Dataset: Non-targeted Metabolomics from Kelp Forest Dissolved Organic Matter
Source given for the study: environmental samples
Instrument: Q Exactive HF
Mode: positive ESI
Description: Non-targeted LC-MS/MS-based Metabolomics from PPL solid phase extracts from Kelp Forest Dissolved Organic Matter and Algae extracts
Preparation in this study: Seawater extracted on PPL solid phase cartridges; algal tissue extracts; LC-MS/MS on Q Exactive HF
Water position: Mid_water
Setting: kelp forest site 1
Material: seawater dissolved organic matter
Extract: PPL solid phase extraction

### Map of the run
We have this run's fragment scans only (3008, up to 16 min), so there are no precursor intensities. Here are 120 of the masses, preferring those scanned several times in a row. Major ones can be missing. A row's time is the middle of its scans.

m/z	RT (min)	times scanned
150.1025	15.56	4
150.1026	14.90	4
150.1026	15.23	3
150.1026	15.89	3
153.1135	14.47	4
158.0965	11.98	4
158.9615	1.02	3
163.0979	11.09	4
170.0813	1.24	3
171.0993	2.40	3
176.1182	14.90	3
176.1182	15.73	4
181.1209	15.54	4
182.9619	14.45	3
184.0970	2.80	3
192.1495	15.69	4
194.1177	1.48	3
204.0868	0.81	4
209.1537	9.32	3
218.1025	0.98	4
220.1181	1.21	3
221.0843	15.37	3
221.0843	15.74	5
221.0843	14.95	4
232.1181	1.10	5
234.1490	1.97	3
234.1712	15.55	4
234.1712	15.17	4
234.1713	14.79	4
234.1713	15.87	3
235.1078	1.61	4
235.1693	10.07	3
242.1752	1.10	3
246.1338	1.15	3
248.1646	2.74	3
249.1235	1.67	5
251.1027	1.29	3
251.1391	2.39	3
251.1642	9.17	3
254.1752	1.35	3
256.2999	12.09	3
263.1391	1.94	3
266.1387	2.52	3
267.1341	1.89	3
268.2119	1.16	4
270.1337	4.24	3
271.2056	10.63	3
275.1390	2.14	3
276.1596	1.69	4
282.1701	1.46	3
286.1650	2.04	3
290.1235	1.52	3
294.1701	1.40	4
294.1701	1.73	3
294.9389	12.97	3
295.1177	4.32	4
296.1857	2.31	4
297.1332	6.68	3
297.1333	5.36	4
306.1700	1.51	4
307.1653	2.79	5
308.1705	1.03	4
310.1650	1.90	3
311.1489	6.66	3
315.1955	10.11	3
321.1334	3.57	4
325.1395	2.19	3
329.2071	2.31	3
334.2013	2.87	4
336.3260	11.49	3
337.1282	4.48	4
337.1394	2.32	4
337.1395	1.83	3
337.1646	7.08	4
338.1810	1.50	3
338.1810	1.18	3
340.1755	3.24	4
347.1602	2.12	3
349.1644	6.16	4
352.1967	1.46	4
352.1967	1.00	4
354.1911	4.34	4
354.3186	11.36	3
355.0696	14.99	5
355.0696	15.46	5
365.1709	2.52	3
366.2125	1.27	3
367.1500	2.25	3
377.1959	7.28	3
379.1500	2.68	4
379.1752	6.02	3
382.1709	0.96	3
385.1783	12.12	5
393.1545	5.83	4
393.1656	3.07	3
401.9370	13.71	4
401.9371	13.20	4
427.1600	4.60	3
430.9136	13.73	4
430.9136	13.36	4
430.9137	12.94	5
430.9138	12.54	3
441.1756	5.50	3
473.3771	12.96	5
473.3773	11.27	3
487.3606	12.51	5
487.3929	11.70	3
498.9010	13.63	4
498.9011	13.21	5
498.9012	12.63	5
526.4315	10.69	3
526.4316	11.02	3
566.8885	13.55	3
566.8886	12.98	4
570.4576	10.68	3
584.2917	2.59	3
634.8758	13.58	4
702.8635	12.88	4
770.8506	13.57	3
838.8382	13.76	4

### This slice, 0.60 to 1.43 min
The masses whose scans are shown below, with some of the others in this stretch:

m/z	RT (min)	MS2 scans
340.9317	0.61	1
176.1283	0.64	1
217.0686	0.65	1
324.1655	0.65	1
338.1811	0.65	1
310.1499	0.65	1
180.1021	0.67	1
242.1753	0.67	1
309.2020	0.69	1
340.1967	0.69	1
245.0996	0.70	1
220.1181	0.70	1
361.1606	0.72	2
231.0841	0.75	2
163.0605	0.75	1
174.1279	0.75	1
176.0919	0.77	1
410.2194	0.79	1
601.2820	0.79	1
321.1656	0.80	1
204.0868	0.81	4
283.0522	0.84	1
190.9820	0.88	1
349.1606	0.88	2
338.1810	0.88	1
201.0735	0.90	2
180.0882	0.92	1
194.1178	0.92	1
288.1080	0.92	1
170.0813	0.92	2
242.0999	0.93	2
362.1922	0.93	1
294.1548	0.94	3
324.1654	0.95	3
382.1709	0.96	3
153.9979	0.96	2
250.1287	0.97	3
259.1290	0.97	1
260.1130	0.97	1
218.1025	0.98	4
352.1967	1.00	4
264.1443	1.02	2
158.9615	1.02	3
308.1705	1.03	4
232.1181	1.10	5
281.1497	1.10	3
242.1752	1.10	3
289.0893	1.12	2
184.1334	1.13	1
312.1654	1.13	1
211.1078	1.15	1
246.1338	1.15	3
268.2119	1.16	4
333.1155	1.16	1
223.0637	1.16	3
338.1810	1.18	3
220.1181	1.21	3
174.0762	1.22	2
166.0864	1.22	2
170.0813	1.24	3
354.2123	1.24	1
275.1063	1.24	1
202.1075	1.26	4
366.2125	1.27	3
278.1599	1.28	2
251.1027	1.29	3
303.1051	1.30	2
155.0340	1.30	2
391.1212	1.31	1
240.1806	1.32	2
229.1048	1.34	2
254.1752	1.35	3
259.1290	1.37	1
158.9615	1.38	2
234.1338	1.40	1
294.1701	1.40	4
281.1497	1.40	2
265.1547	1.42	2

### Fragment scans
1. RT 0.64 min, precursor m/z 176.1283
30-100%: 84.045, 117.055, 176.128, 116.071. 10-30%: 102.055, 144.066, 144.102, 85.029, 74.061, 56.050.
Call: Ion formula C8H18NO3+; adduct and structure open.
Fragment ions:
  56.050 C3H6N+
  74.061 C3H8NO+
  84.045 C4H6NO+
  85.029 C4H5O2+
  102.055 C4H8NO2+
  116.071 C5H10NO2+
  117.055 C5H9O3+
  144.102 C7H14NO2+
  176.128 C8H18NO3+ precursor
Ranked candidates for C8H18NO3 [M]+:
  [(2R)-2-hydroxy-4-methoxy-4-oxobutyl]-trimethylazanium, COC(=O)CC(O)C[N+](C)(C)C, p=0.47
  none of these, p=0.53

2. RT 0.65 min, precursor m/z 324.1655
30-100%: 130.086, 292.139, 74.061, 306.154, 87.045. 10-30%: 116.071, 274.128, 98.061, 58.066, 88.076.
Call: Ion C13H26NO8+, likely [M+H]+ of C13H25NO8; structure open. Likely class: Organooxygen compounds.
Fragment ions:
  58.066 C3H8N+
  74.061 C3H8NO+
  87.045 C4H7O2+
  88.076 C4H10NO+
  98.061 C5H8NO+
  116.071 C5H10NO2+
  130.086 C6H12NO2+
  274.128 C12H20NO6+
  292.139 C12H22NO7+
  306.154 C13H24NO7+

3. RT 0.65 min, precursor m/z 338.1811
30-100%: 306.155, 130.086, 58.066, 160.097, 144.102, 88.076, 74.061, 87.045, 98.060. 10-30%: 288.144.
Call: Ion C14H28NO8+, likely [M+H]+ of C14H27NO8; structure open.
Fragment ions:
  58.066 C3H8N+
  74.061 C3H8NO+
  87.045 C4H7O2+
  88.076 C4H10NO+
  98.060 C5H8NO+
  130.086 C6H12NO2+
  144.102 C7H14NO2+
  160.097 C7H14NO3+
  288.144 C13H22NO6+
  306.155 C13H24NO7+

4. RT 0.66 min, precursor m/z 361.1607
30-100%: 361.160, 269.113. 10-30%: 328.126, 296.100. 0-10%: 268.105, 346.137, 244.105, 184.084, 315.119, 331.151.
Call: Ion C15H25N2O8+, likely [M+H]+ of C15H24N2O8; structure open. Likely class: Carboxylic acids and derivatives.
Fragment ions:
  184.084 C8H12N2O3+•
  244.105 C10H16N2O5+•
  268.105 C12H16N2O5+•
  269.113 C12H17N2O5+
  296.100 C13H16N2O6+•
  315.119 C13H19N2O7+
  328.126 C14H20N2O7+•
  331.151 C14H23N2O7+
  346.137 C14H22N2O8+•
  361.160 C15H25N2O8+ precursor

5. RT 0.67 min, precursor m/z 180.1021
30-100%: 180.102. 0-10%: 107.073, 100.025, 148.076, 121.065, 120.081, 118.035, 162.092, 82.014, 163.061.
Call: Ion C10H14NO2+, likely [M+H]+ of C10H13NO2; structure open.
Fragment ions:
  107.073 C7H9N+•
  120.081 C8H10N+
  121.065 C8H9O+
  148.076 C9H10NO+
  162.092 C10H12NO+
  180.102 C10H14NO2+ precursor

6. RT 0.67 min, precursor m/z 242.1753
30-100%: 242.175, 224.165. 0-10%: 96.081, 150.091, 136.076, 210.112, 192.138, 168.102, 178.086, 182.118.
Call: Ion C13H24NO3+, likely [M+H]+ of C13H23NO3; structure open.
Fragment ions:
  96.081 C6H10N+
  168.102 C9H14NO2+
  182.118 C10H16NO2+
  192.138 C12H18NO+
  224.165 C13H22NO2+
  242.175 C13H24NO3+ precursor

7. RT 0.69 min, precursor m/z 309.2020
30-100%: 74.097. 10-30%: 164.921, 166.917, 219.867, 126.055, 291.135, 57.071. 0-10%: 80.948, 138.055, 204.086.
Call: Not annotated.

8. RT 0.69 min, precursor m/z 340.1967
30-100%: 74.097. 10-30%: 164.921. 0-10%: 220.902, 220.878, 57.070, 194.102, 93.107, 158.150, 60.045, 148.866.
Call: Ion formula probably C14H30NO8+. This ion alone may not settle the call.
Fragment ions:
  57.070 C4H9+
  74.097 C4H12N+
  194.102 C7H16NO5+

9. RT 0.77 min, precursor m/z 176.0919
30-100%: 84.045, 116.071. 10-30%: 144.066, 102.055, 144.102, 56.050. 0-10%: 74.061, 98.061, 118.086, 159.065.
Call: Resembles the [M+H]+ spectrum of Glutamic acid gamma methyl ester (COC(=O)CCC(N)C(=O)O, m/z 162.0761); the precursor differs by +CH2. Likely C7H13NO4, observed as [M+H]+. Likely change: one more CH2 (methylated form or homolog). Treat the relationship as a lead only.
Fragment ions:
  56.050 C3H6N+
  84.045 C4H6NO+
  98.061 C5H8NO+
  102.055 C4H8NO2+
  116.071 C5H10NO2+
  144.066 C6H10NO3+
  159.065 C7H11O4+

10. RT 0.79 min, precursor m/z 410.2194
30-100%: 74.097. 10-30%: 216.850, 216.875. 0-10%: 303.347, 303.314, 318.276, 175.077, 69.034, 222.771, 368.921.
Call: Low-mass fragments fit 74.097 C4H12N+, 69.034 C4H5O+.

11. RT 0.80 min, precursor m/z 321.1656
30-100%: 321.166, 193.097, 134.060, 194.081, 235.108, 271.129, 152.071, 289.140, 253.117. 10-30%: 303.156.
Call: Ion C13H25N2O7+, likely [M+H]+ of C13H24N2O7; structure open.
Fragment ions:
  134.060 C8H8NO+
  152.071 C8H10NO2+
  193.097 C10H13N2O2+
  194.081 C10H12NO3+
  235.108 C12H15N2O3+
  271.129 C12H19N2O5+
  289.140 C12H21N2O6+
  303.156 C13H23N2O6+
  321.166 C13H25N2O7+ precursor

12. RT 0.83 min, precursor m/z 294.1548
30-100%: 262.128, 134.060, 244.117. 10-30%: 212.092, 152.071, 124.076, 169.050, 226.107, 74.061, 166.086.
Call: Ion C12H24NO7+, likely [M+H]+ of C12H23NO7; structure open. Likely class: Organooxygen compounds.
Fragment ions:
  74.061 C3H8NO+
  124.076 C7H10NO+
  134.060 C8H8NO+
  152.071 C8H10NO2+
  166.086 C9H12NO2+
  212.092 C10H14NO4+
  226.107 C11H16NO4+
  244.117 C11H18NO5+
  262.128 C11H20NO6+

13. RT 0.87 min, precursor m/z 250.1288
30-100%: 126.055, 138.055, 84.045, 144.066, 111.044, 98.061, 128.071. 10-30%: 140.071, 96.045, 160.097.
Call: Ion C10H20NO6+, likely [M+H]+ of C10H19NO6; structure open. Likely class: Organooxygen compounds.
Fragment ions:
  84.045 C4H6NO+
  96.045 C5H6NO+
  98.061 C5H8NO+
  111.044 C6H7O2+
  126.055 C6H8NO2+
  128.071 C6H10NO2+
  138.055 C7H8NO2+
  140.071 C7H10NO2+
  144.066 C6H10NO3+
  160.097 C7H14NO3+

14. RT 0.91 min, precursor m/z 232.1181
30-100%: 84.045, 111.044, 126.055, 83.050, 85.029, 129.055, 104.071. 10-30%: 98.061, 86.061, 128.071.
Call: Ion formula C10H18NO5+; adduct and structure open.
Fragment ions:
  83.050 C5H7O+
  84.045 C4H6NO+
  85.029 C4H5O2+
  86.061 C4H8NO+
  98.061 C5H8NO+
  104.071 C4H10NO2+
  111.044 C6H7O2+
  126.055 C6H8NO2+
  128.071 C6H10NO2+
  129.055 C6H9O3+

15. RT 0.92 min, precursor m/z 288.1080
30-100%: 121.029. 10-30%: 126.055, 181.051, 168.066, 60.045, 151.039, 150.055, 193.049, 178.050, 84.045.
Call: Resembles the [M+H-2H2O]+ spectrum of N-acetylneuraminate (CC(=O)NC1C(O)CC(O)(C(=O)O)OC1C(O)C(O)CO, m/z 274.0921); the precursor differs by +CH2. Ion formula C12H18NO7+. Probably one more CH2 (methylated form or homolog); the site is not known. The formula is firmer than the structure.
Fragment ions:
  60.045 C2H6NO+
  84.045 C4H6NO+
  121.029 C7H5O2+
  126.055 C6H8NO2+
  150.055 C8H8NO2+
  151.039 C8H7O3+
  168.066 C8H10NO3+
  178.050 C9H8NO3+
  181.051 C9H9O4+
  193.049 C10H9O4+

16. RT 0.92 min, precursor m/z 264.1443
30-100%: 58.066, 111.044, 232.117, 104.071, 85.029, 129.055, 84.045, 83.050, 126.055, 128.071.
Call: Ion C11H22NO6+, likely [M+H]+ of C11H21NO6; structure open. Likely class: Organooxygen compounds.
Fragment ions:
  58.066 C3H8N+
  83.050 C5H7O+
  84.045 C4H6NO+
  85.029 C4H5O2+
  104.071 C4H10NO2+
  111.044 C6H7O2+
  126.055 C6H8NO2+
  128.071 C6H10NO2+
  129.055 C6H9O3+
  232.117 C10H18NO5+

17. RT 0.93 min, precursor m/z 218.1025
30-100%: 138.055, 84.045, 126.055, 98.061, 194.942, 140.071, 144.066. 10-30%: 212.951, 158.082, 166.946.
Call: Ion formula C9H16NO5+; adduct and structure open. Possibly formed in the source.
Fragment ions:
  84.045 C4H6NO+
  98.061 C5H8NO+
  126.055 C6H8NO2+
  138.055 C7H8NO2+
  140.071 C7H10NO2+
  144.066 C6H10NO3+
  158.082 C7H12NO3+

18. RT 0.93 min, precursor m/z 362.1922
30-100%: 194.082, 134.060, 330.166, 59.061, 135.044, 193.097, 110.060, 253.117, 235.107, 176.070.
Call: Mass differences fit CH4O to 330.166. Low-mass fragments fit 134.060 C8H8NO+, 110.060 C6H8NO+. Candidate ion formulas, none certain: C15H28N3O7+ 0.28.

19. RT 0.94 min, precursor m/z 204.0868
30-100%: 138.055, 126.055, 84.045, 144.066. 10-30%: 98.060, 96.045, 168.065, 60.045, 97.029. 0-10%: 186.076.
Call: Ion formula C8H14NO5+; adduct and structure open. Likely class: Organooxygen compounds.
Fragment ions:
  60.045 C2H6NO+
  84.045 C4H6NO+
  96.045 C5H6NO+
  97.029 C5H5O2+
  98.060 C5H8NO+
  126.055 C6H8NO2+
  138.055 C7H8NO2+
  144.066 C6H10NO3+
  168.065 C8H10NO3+
  186.076 C8H12NO4+

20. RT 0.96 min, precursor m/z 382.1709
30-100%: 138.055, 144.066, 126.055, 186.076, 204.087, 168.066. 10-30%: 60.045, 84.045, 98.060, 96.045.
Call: Ion C15H28NO10+, likely [M+H]+ of C15H27NO10; structure open. Likely class: Organooxygen compounds.
Fragment ions:
  60.045 C2H6NO+
  84.045 C4H6NO+
  96.045 C5H6NO+
  98.060 C5H8NO+
  126.055 C6H8NO2+
  138.055 C7H8NO2+
  144.066 C6H10NO3+
  168.066 C8H10NO3+
  186.076 C8H12NO4+
  204.087 C8H14NO5+

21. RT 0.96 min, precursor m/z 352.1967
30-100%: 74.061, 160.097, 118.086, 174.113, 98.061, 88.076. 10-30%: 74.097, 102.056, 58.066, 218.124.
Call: Ion C15H30NO8+, likely [M+H]+ of C15H29NO8; structure open. Likely class: Organooxygen compounds.
Fragment ions:
  58.066 C3H8N+
  74.061 C3H8NO+
  74.097 C4H12N+
  88.076 C4H10NO+
  98.061 C5H8NO+
  102.056 C4H8NO2+
  118.086 C5H12NO2+
  160.097 C7H14NO3+
  174.113 C8H16NO3+

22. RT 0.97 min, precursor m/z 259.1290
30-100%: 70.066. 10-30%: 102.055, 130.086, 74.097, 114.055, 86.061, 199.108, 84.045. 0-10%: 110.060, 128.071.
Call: Ion C11H19N2O5+, likely [M+H]+ of C11H18N2O5; structure open. Likely class: Carboxylic acids and derivatives.
Fragment ions:
  70.066 C4H8N+
  74.097 C4H12N+
  84.045 C4H6NO+
  86.061 C4H8NO+
  102.055 C4H8NO2+
  110.060 C6H8NO+
  114.055 C5H8NO2+
  128.071 C6H10NO2+
  130.086 C6H12NO2+
  199.108 C9H15N2O3+

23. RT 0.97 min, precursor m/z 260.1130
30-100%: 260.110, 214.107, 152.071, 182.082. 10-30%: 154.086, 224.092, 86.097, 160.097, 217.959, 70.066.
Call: Mass differences fit 2 H2O to 224.092, CH2O2 to 214.107. Low-mass fragments fit 160.097 C7H14NO3+, 152.071 C8H10NO2+, 86.097 C5H12N+. Often a marker: 86.097 (leucine or isoleucine immonium); isomers are possible.

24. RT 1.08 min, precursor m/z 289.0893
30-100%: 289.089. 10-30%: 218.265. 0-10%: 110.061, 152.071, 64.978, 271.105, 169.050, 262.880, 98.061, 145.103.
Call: Ion formula C10H18NaO8+; adduct and structure open. This ion alone may not settle the call.

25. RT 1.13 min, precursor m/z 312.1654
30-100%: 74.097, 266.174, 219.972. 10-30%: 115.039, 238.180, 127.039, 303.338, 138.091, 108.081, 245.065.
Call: Ion formula probably C12H26NO8+. This ion alone may not settle the call.
Fragment ions:
  74.097 C4H12N+
  108.081 C7H10N+
  115.039 C5H7O3+
  127.039 C6H7O3+
  138.091 C8H12NO+

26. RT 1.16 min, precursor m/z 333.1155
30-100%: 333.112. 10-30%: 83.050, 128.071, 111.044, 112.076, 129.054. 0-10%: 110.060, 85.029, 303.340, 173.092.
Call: Low-mass fragments fit 173.092 C7H13N2O3+, 129.054 C6H9O3+, 128.071 C6H10NO2+, 112.076 C6H10NO+, 111.044 C6H7O2+, 110.060 C6H8NO+, 85.029 C4H5O2+, 83.050 C5H7O+. Candidate ion formulas, none certain: C10H17N6O7+ 0.29.

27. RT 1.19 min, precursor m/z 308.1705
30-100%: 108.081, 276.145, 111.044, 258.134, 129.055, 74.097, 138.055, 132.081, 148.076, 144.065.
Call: Ion formula probably C13H26NO7+.
Fragment ions:
  74.097 C4H12N+
  108.081 C7H10N+
  111.044 C6H7O2+
  129.055 C6H9O3+
  132.081 C9H10N+
  138.055 C7H8NO2+
  144.065 C6H10NO3+
  148.076 C9H10NO+
  258.134 C12H20NO5+
  276.145 C12H22NO6+

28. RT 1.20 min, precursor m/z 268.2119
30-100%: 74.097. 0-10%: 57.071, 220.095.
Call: Ion formula probably C12H30NO5+.
Fragment ions:
  57.071 C4H9+

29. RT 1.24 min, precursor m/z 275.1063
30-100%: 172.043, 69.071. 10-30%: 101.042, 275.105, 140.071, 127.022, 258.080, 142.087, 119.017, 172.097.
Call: Ion formula probably C11H19N2O4S+.
Fragment ions:
  69.071 C5H9+
  101.042 C5H9S+
  119.017 C4H7O2S+
  127.022 C6H7OS+
  140.071 C7H10NO2+
  142.087 C7H12NO2+
  172.043 C7H10NO2S+
  172.097 C8H14NO3+
  258.080 C11H16NO4S+
  275.105 C11H19N2O4S+ precursor

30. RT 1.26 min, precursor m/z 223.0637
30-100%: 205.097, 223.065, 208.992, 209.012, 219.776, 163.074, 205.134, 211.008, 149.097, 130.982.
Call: Not annotated.

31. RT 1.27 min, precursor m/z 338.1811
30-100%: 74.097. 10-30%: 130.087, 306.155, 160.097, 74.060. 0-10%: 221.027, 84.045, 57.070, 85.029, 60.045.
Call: Ion C14H28NO8+, likely [M+H]+ of C14H27NO8; structure open.
Fragment ions:
  57.070 C4H9+
  60.045 C2H6NO+
  74.060 C3H8NO+
  74.097 C4H12N+
  84.045 C4H6NO+
  85.029 C4H5O2+
  130.087 C6H12NO2+
  160.097 C7H14NO3+
  306.155 C13H24NO7+

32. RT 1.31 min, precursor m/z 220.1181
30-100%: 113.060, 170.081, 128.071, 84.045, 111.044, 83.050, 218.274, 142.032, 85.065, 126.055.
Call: Ion C9H18NO5+, likely [M+H]+ of C9H17NO5; structure open. Likely class: Organooxygen compounds.
Fragment ions:
  83.050 C5H7O+
  84.045 C4H6NO+
  85.065 C5H9O+
  111.044 C6H7O2+
  113.060 C6H9O2+
  126.055 C6H8NO2+
  128.071 C6H10NO2+
  170.081 C8H12NO3+

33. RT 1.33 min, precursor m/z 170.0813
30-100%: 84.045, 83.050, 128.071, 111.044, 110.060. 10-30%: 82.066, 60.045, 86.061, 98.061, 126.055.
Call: Ion formula C8H12NO3+; adduct and structure open. Possibly formed in the source.
Fragment ions:
  60.045 C2H6NO+
  82.066 C5H8N+
  83.050 C5H7O+
  84.045 C4H6NO+
  86.061 C4H8NO+
  98.061 C5H8NO+
  110.060 C6H8NO+
  111.044 C6H7O2+
  126.055 C6H8NO2+
  128.071 C6H10NO2+

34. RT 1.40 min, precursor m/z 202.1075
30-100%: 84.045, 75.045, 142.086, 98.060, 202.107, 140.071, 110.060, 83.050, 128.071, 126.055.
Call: Ion formula C9H16NO4+; adduct and structure open. Possibly formed in the source.
Fragment ions:
  75.045 C3H7O2+
  83.050 C5H7O+
  84.045 C4H6NO+
  98.060 C5H8NO+
  110.060 C6H8NO+
  126.055 C6H8NO2+
  128.071 C6H10NO2+
  140.071 C7H10NO2+
  142.086 C7H12NO2+
  202.107 C9H16NO4+ precursor

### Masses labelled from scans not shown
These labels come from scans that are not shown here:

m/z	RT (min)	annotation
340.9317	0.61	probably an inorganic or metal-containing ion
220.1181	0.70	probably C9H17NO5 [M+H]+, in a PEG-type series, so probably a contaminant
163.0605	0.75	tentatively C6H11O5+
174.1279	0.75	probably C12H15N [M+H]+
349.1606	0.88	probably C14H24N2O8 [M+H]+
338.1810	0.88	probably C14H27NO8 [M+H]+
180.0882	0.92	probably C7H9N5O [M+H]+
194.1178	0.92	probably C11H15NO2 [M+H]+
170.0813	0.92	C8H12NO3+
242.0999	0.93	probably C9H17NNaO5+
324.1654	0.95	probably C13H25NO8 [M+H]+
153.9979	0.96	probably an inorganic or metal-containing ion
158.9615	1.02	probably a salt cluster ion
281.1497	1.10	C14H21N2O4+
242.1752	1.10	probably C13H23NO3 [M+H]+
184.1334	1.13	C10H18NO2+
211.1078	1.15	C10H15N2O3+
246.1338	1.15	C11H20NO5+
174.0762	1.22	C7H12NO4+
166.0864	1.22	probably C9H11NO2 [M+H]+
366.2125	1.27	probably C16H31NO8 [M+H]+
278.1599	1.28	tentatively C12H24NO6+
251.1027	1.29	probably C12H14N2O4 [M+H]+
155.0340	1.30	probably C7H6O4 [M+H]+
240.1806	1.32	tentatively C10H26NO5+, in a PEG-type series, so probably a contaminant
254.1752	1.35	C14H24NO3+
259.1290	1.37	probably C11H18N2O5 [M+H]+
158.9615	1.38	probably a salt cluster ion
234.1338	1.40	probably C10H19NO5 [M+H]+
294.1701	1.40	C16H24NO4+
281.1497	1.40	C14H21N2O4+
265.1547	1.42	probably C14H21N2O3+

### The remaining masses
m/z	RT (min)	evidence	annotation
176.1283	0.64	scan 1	C8H18NO3+
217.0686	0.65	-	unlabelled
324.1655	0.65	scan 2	probably C13H25NO8 [M+H]+
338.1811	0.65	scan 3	probably C14H27NO8 [M+H]+
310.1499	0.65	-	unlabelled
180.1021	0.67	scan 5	probably C10H13NO2 [M+H]+
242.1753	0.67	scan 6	probably C13H23NO3 [M+H]+
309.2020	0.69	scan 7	unlabelled
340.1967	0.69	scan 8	tentatively C14H30NO8+
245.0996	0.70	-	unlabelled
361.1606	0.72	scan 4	probably C15H24N2O8 [M+H]+
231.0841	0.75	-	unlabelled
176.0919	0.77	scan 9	probably C7H13NO4 [M+H]+, in a PEG-type series, so probably a contaminant
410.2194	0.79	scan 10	unlabelled
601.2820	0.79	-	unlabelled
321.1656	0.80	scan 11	probably C13H24N2O7 [M+H]+
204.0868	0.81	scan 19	C8H14NO5+
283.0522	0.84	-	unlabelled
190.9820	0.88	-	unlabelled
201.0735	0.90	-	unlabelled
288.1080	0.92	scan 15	C12H18NO7+
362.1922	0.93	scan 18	unlabelled
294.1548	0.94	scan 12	probably C12H23NO7 [M+H]+
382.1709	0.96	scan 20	probably C15H27NO10 [M+H]+
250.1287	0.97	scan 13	probably C10H19NO6 [M+H]+
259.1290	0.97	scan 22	probably C11H18N2O5 [M+H]+
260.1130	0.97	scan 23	unlabelled
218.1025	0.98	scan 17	C9H16NO5+
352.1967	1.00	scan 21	probably C15H29NO8 [M+H]+, in a PEG-type series, so probably a contaminant
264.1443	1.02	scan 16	probably C11H21NO6 [M+H]+, in a PEG-type series, so probably a contaminant
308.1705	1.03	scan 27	tentatively C13H26NO7+, in a PEG-type series, so probably a contaminant
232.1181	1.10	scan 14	C10H18NO5+
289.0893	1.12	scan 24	probably C10H18NaO8+
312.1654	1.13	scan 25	tentatively C12H26NO8+
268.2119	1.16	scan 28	tentatively C12H30NO5+
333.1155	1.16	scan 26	unlabelled
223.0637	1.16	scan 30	unlabelled
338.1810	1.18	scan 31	probably C14H27NO8 [M+H]+
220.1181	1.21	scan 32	probably C9H17NO5 [M+H]+, in a PEG-type series, so probably a contaminant
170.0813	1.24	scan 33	C8H12NO3+
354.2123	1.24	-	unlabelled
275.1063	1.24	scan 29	tentatively C11H19N2O4S+
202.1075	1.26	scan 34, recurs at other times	C9H16NO4+ (perhaps background, or a peak's tail)
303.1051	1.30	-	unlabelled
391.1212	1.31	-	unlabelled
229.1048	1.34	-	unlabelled